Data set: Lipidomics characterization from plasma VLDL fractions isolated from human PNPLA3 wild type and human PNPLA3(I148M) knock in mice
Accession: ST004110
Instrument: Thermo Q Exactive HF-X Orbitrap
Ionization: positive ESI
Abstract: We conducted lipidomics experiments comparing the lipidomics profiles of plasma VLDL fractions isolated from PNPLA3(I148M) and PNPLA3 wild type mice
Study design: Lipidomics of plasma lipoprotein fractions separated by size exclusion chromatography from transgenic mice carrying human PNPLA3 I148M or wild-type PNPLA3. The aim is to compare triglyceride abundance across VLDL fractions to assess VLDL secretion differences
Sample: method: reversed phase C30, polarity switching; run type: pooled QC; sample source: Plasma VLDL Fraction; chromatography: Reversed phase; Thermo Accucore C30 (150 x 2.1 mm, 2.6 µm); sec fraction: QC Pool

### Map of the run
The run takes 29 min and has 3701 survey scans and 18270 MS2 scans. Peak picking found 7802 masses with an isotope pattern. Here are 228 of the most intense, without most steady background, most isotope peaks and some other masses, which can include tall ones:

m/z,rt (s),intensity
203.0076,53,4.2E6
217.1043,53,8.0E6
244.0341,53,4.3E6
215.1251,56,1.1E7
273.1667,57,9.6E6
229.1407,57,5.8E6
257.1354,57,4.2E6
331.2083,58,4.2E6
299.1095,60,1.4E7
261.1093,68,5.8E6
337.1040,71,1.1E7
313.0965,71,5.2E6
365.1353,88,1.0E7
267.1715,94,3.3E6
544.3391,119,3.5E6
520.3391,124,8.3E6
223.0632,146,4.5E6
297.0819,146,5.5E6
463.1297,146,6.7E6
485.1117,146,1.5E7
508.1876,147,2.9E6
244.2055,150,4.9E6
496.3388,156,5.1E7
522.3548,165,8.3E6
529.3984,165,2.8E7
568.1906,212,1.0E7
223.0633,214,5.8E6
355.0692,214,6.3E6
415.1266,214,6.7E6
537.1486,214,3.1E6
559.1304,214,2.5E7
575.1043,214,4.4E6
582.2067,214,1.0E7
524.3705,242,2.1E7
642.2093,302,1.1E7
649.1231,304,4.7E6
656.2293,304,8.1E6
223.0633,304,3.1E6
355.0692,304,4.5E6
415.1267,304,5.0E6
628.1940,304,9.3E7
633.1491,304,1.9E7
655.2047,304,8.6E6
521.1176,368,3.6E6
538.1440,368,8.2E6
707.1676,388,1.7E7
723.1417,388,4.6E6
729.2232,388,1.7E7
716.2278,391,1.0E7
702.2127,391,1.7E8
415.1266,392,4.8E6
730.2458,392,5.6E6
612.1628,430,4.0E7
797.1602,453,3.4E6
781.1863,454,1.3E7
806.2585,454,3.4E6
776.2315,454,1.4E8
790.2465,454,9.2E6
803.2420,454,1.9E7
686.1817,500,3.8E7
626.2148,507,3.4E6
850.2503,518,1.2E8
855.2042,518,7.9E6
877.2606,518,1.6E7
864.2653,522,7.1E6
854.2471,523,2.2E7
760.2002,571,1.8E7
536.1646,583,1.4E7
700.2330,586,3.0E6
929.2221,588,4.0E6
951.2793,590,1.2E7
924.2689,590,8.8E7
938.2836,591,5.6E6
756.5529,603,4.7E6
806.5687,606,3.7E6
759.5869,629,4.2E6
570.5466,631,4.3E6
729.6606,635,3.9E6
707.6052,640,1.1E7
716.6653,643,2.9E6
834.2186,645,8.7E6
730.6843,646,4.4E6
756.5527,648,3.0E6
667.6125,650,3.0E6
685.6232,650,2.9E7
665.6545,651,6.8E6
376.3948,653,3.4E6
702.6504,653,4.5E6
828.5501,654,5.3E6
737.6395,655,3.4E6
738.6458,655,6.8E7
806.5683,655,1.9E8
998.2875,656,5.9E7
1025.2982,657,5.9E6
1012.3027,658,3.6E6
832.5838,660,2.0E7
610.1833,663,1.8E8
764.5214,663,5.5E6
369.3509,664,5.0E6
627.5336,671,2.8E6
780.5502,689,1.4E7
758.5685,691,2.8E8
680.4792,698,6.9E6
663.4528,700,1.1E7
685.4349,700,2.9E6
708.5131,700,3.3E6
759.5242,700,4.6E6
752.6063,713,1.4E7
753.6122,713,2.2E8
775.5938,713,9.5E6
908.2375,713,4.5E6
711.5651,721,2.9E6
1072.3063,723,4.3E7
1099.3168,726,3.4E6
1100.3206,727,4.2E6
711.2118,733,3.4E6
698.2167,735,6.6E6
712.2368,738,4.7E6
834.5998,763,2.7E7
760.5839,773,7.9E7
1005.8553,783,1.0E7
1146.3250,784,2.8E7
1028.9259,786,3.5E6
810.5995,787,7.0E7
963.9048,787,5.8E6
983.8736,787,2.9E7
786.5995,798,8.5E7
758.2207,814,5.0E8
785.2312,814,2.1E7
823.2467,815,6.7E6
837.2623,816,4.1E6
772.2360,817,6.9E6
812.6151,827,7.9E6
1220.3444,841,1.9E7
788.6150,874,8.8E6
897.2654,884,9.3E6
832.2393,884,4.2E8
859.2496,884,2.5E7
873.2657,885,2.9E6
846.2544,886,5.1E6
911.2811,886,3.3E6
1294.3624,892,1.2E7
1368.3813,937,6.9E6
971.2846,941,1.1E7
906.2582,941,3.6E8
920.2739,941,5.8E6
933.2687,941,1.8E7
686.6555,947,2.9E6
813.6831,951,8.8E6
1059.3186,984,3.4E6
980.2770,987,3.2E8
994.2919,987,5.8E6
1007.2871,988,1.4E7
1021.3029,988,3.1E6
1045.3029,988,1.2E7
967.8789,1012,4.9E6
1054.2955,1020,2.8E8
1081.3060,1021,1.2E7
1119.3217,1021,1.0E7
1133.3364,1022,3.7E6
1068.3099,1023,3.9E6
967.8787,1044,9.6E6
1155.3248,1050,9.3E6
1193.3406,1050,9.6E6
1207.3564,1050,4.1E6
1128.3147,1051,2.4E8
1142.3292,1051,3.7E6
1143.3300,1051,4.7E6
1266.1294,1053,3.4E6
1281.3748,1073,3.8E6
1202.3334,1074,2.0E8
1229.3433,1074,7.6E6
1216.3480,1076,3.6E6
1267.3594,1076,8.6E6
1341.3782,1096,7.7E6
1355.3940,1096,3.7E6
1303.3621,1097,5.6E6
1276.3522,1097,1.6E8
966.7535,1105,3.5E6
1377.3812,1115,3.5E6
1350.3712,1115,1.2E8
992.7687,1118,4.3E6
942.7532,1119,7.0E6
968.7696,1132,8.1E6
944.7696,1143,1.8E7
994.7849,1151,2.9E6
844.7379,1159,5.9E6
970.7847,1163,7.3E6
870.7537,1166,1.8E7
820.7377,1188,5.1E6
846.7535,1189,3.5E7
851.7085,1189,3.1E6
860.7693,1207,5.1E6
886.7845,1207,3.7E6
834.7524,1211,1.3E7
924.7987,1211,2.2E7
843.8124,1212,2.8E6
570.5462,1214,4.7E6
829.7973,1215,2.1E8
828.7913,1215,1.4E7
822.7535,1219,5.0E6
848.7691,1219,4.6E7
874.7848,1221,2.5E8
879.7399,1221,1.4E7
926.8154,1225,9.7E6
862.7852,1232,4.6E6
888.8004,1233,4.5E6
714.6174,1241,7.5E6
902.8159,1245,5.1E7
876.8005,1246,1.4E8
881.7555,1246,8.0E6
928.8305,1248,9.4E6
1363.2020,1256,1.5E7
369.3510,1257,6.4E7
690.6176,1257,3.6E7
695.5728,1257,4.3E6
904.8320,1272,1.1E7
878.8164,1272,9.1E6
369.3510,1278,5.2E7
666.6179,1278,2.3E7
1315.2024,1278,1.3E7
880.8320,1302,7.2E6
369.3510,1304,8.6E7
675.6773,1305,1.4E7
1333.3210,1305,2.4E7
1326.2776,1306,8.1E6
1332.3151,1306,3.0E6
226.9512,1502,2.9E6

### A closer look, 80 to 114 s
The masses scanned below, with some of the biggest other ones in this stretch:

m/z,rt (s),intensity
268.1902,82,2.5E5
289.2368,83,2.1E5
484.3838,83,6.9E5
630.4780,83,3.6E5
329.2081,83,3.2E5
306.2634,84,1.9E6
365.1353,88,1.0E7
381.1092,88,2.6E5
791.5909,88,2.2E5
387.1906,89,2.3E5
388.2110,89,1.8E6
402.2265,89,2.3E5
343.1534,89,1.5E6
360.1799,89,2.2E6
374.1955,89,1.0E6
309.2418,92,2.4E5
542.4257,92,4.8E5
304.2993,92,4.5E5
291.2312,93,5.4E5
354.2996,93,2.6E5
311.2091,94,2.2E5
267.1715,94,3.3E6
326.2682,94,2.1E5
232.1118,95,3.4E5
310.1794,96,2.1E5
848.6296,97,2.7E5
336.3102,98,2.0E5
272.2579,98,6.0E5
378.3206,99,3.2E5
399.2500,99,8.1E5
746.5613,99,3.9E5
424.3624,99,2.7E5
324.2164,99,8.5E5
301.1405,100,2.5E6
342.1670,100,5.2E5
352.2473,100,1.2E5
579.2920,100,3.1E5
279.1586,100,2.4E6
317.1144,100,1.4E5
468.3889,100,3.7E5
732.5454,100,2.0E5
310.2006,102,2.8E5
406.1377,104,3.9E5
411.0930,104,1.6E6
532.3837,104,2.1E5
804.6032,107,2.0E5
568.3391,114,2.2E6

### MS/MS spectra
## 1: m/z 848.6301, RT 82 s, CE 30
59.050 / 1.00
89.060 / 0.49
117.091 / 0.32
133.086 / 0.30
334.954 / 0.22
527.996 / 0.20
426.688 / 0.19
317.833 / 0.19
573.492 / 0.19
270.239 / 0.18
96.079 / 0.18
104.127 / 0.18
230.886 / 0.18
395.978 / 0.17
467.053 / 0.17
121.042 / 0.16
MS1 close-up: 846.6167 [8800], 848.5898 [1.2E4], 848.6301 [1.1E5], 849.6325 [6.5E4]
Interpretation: By mass alone: 133.086 C6H13O3+, 117.091 C6H13O2+, 89.060 C4H9O2+. Commonly read as 133.086 (polyethylene glycol unit), 89.060 (polyethylene glycol unit), though other structures fit.

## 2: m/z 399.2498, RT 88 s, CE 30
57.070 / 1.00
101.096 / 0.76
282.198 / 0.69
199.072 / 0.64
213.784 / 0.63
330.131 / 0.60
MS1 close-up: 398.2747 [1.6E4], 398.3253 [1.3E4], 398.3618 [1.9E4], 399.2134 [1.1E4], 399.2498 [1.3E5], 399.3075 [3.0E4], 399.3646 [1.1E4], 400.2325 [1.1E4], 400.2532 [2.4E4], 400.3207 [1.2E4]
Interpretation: Tentatively Tri(butoxyethyl)phosphate, CCCCOCCOP(=O)(OCCOCCCC)OCCOCCCC (C18H39O7P, [M+H]+).

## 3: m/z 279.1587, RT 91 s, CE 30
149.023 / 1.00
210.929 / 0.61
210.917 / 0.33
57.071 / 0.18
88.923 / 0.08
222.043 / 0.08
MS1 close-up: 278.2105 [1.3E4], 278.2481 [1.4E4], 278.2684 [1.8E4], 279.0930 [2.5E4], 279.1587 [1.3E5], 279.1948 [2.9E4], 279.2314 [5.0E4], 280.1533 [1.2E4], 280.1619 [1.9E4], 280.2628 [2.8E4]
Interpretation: [M+H]+ of C16H22O4; a weak lead is Dibutyl phthalate, CCCCOC(=O)c1ccccc1C(=O)OCCCC or something close to it. Class: Benzene and substituted derivatives.
Peak assignments: 57.071 C4H9+; 149.023 C8H5O3+ loss of C8H18O
Possible structures for C16H22O4 [M+H]+ (probability): 47% Dibutyl phthalate, CCCCOC(=O)c1ccccc1C(=O)OCCCC; 9% Diisobutyl phthalate, CC(C)COC(=O)c1ccccc1C(=O)OCC(C)C; 6% 2-Methyl butyl propyl phthalate, CCCOC(=O)c1ccccc1C(=O)OCC(C)CC; 6% Octyl hydrogen phthalate, CCCCCCCCOC(=O)c1ccccc1C(=O)O; 4% MEHP, CCCCC(CC)COC(=O)c1ccccc1C(=O)O; 28% other

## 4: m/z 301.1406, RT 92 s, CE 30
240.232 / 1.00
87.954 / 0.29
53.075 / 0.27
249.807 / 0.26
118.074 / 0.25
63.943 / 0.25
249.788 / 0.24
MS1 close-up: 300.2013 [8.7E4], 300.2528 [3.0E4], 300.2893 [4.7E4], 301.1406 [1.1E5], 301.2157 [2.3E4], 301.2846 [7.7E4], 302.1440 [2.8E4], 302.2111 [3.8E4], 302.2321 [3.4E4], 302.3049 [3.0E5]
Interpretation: Appears at about the same time as scan 3, and together they fit one molecule, C16H22O4, as [M+H]+ there and [M+Na]+ here. So this ion is probably C16H22NaO4+.

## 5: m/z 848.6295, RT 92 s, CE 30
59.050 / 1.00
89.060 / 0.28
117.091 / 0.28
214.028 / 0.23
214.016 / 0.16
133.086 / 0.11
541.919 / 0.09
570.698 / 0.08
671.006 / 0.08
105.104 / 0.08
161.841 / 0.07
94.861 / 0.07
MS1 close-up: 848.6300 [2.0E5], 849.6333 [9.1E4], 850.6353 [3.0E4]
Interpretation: By mass alone: 133.086 C6H13O3+, 117.091 C6H13O2+, 89.060 C4H9O2+. Commonly read as 89.060 (polyethylene glycol unit), though other structures fit.

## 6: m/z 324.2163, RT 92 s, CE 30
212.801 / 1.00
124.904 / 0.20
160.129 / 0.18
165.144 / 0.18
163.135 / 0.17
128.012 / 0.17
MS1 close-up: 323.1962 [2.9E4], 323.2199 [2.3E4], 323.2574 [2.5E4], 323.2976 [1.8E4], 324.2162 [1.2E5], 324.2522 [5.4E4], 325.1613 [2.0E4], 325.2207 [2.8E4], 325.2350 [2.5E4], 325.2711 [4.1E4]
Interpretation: Tentative composition C18H30NO4+. Much of the strong signal is not assigned to this ion.

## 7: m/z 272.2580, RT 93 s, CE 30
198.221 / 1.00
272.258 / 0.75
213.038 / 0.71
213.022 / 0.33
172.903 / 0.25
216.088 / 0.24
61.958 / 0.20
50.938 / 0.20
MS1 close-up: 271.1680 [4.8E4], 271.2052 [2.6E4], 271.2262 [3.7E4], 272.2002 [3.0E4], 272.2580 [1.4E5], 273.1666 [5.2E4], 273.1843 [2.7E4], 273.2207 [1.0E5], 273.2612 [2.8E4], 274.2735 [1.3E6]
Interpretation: Tentative composition C16H34NO2+.

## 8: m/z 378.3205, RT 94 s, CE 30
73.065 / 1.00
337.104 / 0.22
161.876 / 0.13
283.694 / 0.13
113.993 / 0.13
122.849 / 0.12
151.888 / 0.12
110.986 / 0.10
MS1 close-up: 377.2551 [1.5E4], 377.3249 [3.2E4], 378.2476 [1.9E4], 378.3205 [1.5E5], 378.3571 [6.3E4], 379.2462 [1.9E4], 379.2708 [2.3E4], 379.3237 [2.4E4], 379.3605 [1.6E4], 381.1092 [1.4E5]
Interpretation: By mass alone: 73.065 C4H9O+. Ranked ion formulas (unconfirmed): C20H44NO5+ 0.24.

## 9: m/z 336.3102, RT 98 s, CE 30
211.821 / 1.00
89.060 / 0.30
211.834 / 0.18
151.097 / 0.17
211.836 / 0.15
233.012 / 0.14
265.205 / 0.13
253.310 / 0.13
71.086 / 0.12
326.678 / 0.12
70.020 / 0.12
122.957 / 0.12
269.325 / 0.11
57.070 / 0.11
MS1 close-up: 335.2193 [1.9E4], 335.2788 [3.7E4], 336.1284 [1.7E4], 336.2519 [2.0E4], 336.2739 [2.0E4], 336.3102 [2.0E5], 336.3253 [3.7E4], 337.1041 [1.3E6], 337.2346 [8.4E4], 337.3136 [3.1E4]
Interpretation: By mass alone: 151.097 C6H15O4+, 89.060 C4H9O2+, 71.086 C5H11+, 57.070 C4H9+. Commonly read as 89.060 (polyethylene glycol unit), though other structures fit.

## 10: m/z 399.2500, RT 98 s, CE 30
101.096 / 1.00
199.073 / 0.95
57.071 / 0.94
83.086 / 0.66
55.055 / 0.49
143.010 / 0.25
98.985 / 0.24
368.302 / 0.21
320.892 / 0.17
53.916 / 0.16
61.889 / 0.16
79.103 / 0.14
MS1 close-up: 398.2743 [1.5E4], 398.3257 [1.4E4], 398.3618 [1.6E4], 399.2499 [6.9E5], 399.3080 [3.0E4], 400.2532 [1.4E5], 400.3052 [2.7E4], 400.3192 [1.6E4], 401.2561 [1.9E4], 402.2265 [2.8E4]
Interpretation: Putatively Tri(butoxyethyl)phosphate (C18H39O7P, [M+H]+): CCCCOCCOP(=O)(OCCOCCCC)OCCOCCCC. Class: Organic acids and derivatives / Organic phosphoric acids and derivatives.
Peak assignments: 55.055 C4H7+; 57.071 C4H9+; 83.086 C6H11+; 98.985 H4O4P+; 101.096 C6H13O+; 143.010 C2H8O5P+; 199.073 C6H16O5P+

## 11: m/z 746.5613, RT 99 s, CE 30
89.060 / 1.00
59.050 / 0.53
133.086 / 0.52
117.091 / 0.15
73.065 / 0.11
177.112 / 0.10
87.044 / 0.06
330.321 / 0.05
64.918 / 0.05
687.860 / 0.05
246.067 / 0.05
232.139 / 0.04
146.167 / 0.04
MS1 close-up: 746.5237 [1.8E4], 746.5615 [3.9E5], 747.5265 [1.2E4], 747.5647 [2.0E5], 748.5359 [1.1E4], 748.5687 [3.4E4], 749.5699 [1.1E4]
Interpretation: [M+NH4]+ of C37H76O13; a weak lead is CCCCCCCCCCCCCOCCOCCOCCOCCOCCOCCOCCOCCOCCOCCOCCOCCO or something close to it. Class: Organooxygen compounds.
Peak assignments: 59.050 C3H7O+; 73.065 C4H9O+; 87.044 C4H7O2+; 89.060 C4H9O2+; 117.091 C6H13O2+; 133.086 C6H13O3+; 177.112 C8H17O4+
Possible structures for C37H76O13 [M+NH4]+ (probability): 39% CCCCCCCCCCCCCOCCOCCOCCOCCOCCOCCOCCOCCOCCOCCOCCOCCO; 4% CC(C)CCCCCCCCCCOCCOCCOCCOCCOCCOCCOCCOCCOCCOCCOCCOCCO; 57% other

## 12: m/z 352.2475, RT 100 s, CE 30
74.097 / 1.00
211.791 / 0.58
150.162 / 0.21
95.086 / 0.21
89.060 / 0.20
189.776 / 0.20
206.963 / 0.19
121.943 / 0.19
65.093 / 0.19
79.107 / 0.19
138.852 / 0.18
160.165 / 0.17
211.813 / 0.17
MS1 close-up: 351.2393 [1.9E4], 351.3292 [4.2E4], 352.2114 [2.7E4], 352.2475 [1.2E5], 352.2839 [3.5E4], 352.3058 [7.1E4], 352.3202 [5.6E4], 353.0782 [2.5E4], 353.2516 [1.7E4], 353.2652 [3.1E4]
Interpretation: By mass alone: 95.086 C7H11+, 89.060 C4H9O2+, 74.097 C4H12N+. Commonly read as 89.060 (polyethylene glycol unit), though other structures fit. The spectrum may be mixed.

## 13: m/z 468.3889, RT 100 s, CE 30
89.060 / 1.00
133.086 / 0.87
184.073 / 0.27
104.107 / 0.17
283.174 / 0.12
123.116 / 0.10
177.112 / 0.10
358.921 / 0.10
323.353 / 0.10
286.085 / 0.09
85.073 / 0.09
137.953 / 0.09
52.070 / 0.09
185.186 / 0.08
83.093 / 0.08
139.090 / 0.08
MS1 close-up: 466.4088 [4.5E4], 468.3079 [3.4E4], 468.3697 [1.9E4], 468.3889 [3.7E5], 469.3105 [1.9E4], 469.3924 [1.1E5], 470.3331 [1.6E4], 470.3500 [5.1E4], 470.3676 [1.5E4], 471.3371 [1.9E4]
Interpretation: C24H54NO7+; most likely C24H50O7 as [M+NH4]+. No structure assigned. Class: Organooxygen compounds.
Possible structures for C24H50O7 [M+NH4]+ (probability): 14% Hexaethylene glycol monododecyl ether, CCCCCCCCCCCCOCCOCCOCCOCCOCCOCCO; 10% CCCCCCCCCCC(C)OCCOCCOCCOCCOCCOCCO (in silico); 5% CC(C)CC(C)CC(CC(C)C)OCCOCCOCCOCCOCCOCCO; 71% other

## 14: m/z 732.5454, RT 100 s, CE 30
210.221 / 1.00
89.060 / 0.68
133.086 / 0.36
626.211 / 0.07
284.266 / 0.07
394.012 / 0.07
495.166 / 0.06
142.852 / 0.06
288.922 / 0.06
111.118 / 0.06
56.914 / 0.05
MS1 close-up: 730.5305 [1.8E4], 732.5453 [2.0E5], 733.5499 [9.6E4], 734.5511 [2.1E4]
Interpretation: Tentative composition C36H78NO13+.
Peak assignments: 89.060 C4H9O2+; 111.118 C8H15+; 133.086 C6H13O3+
Possible structures for C36H74O13 [M+NH4]+ (probability): 39% CCCCCCCCCCCCOCCOCCOCCOCCOCCOCCOCCOCCOCCOCCOCCOCCO; 61% other

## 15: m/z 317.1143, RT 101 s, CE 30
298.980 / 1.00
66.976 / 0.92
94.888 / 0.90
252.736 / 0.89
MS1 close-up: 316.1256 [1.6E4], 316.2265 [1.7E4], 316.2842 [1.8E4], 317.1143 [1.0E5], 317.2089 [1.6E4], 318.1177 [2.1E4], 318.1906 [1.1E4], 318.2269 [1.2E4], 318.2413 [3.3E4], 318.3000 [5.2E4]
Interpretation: Appears at about the same time as scan 3, and together they fit one molecule, C16H22O4, as [M+H]+ there and [M+K]+ here. The ion is then C16H22KO4+.

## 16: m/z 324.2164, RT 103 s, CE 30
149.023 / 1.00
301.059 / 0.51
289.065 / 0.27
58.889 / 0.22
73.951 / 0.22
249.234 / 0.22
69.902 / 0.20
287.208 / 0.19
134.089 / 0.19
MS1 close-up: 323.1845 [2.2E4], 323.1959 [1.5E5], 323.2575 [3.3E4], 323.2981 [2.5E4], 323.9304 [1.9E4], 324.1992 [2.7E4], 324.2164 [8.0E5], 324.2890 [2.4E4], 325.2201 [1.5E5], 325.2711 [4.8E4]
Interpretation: Tentative composition C18H30NO4+. Much of the strong signal is not assigned to this ion.

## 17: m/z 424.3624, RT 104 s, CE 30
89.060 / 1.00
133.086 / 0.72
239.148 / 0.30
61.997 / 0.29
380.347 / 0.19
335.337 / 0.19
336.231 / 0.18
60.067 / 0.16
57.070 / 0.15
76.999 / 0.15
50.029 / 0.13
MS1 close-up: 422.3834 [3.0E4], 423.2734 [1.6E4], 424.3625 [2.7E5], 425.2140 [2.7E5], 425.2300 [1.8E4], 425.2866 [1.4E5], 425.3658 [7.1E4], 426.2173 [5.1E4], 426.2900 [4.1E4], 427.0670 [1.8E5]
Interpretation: [M+NH4]+ of C22H46O6; a weak lead is Laureth-5, CCCCCCCCCCCCOCCOCCOCCOCCOCCO or something close to it. A better scan would help confirm this.
Peak assignments: 57.070 C4H9+; 239.148 C10H23O6+ loss of C12H27N

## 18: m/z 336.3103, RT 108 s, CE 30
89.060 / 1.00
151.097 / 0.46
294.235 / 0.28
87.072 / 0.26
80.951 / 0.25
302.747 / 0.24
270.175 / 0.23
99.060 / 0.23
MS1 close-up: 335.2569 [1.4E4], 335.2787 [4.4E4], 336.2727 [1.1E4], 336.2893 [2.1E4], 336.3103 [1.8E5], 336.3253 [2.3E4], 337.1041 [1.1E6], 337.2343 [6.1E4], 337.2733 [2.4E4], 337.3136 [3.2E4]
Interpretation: By mass alone: 151.097 C6H15O4+, 89.060 C4H9O2+. Commonly read as 89.060 (polyethylene glycol unit), though other structures fit.

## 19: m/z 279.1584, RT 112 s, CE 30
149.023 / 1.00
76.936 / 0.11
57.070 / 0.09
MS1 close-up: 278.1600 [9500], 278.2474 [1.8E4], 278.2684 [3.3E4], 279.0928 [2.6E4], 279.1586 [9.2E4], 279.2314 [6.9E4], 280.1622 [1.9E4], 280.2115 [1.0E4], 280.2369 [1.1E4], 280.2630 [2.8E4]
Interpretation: Ion formula C16H23O4+; adduct and structure open.
Peak assignments: 57.070 C4H9+; 149.023 C8H5O3+ loss of C8H18O
Possible structures for C16H22O4 [M+H]+ (probability): 32% Dibutyl phthalate, CCCCOC(=O)c1ccccc1C(=O)OCCCC; 11% Diisobutyl phthalate, CC(C)COC(=O)c1ccccc1C(=O)OCC(C)C; 8% Octyl hydrogen phthalate, CCCCCCCCOC(=O)c1ccccc1C(=O)O; 6% MEHP, CCCCC(CC)COC(=O)c1ccccc1C(=O)O; 43% other

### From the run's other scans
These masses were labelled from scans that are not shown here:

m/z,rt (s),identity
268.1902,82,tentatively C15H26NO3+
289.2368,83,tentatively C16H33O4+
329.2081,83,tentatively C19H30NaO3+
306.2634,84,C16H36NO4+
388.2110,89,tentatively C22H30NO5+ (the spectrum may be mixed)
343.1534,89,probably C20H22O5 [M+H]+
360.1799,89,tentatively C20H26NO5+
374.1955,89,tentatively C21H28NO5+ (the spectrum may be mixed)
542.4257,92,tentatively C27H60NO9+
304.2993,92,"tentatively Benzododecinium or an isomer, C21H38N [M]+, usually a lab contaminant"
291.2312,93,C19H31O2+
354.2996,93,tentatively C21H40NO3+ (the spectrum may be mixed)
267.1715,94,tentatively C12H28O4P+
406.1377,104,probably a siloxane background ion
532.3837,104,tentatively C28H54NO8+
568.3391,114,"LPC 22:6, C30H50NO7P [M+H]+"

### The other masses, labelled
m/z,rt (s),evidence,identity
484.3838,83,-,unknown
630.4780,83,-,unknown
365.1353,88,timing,probably [M+Na]+ of the molecule that gives 343.1534 (C20H22O5)
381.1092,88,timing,probably [M+K]+ of the molecule that gives 343.1534 (C20H22O5)
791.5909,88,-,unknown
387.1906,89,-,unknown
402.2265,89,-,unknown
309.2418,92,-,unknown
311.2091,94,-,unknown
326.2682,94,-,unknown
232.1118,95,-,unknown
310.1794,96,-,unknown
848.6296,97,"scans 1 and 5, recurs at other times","unknown (perhaps background, or a peak's tail)"
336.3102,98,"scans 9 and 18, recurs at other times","unknown (perhaps background, or a peak's tail)"
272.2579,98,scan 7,tentatively C16H34NO2+
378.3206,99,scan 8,unknown
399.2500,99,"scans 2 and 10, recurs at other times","putatively Tri(butoxyethyl)phosphate, C18H39O7P [M+H]+, usually a lab contaminant (perhaps background, or a peak's tail)"
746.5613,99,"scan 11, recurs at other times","tentatively CCCCCCCCCCCCCOCCOCCOCCOCCOCCOCCOCCOCCOCCOCCOCCOCCO or an isomer, C37H76O13 [M+NH4]+, usually a lab contaminant (perhaps background, or a peak's tail)"
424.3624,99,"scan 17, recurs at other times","tentatively Laureth-5 or an isomer, C22H46O6 [M+NH4]+, usually a lab contaminant (perhaps background, or a peak's tail)"
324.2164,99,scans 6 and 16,tentatively C18H30NO4+ (the spectrum may be mixed)
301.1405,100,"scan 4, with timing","probably [M+Na]+ of the molecule that gives 279.1586 (tentatively Dibutyl phthalate or an isomer), usually a lab contaminant"
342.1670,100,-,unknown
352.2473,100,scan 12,unknown
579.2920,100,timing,"probably [2M+Na]+ of the molecule that gives 279.1586 (tentatively Dibutyl phthalate or an isomer), usually a lab contaminant"
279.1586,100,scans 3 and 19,"tentatively Dibutyl phthalate or an isomer, C16H22O4 [M+H]+, usually a lab contaminant"
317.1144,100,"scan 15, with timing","probably [M+K]+ of the molecule that gives 279.1586 (tentatively Dibutyl phthalate or an isomer), usually a lab contaminant"
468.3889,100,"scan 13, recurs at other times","probably C24H50O7 [M+NH4]+ (perhaps background, or a peak's tail)"
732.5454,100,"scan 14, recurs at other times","tentatively C36H78NO13+ (perhaps background, or a peak's tail)"
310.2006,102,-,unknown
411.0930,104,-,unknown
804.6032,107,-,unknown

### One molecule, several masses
- At 89 s, 3 masses probably come from one molecule, C20H22O5: 343.1534 [M+H]+, 365.1353 [M+Na]+ and 381.1092 [M+K]+.
- At 100 s, 4 masses probably come from one molecule, tentatively Dibutyl phthalate or an isomer (C16H22O4), usually a lab contaminant: 279.1586 [M+H]+, 301.1405 [M+Na]+, 317.1144 [M+K]+ and 579.2920 [2M+Na]+.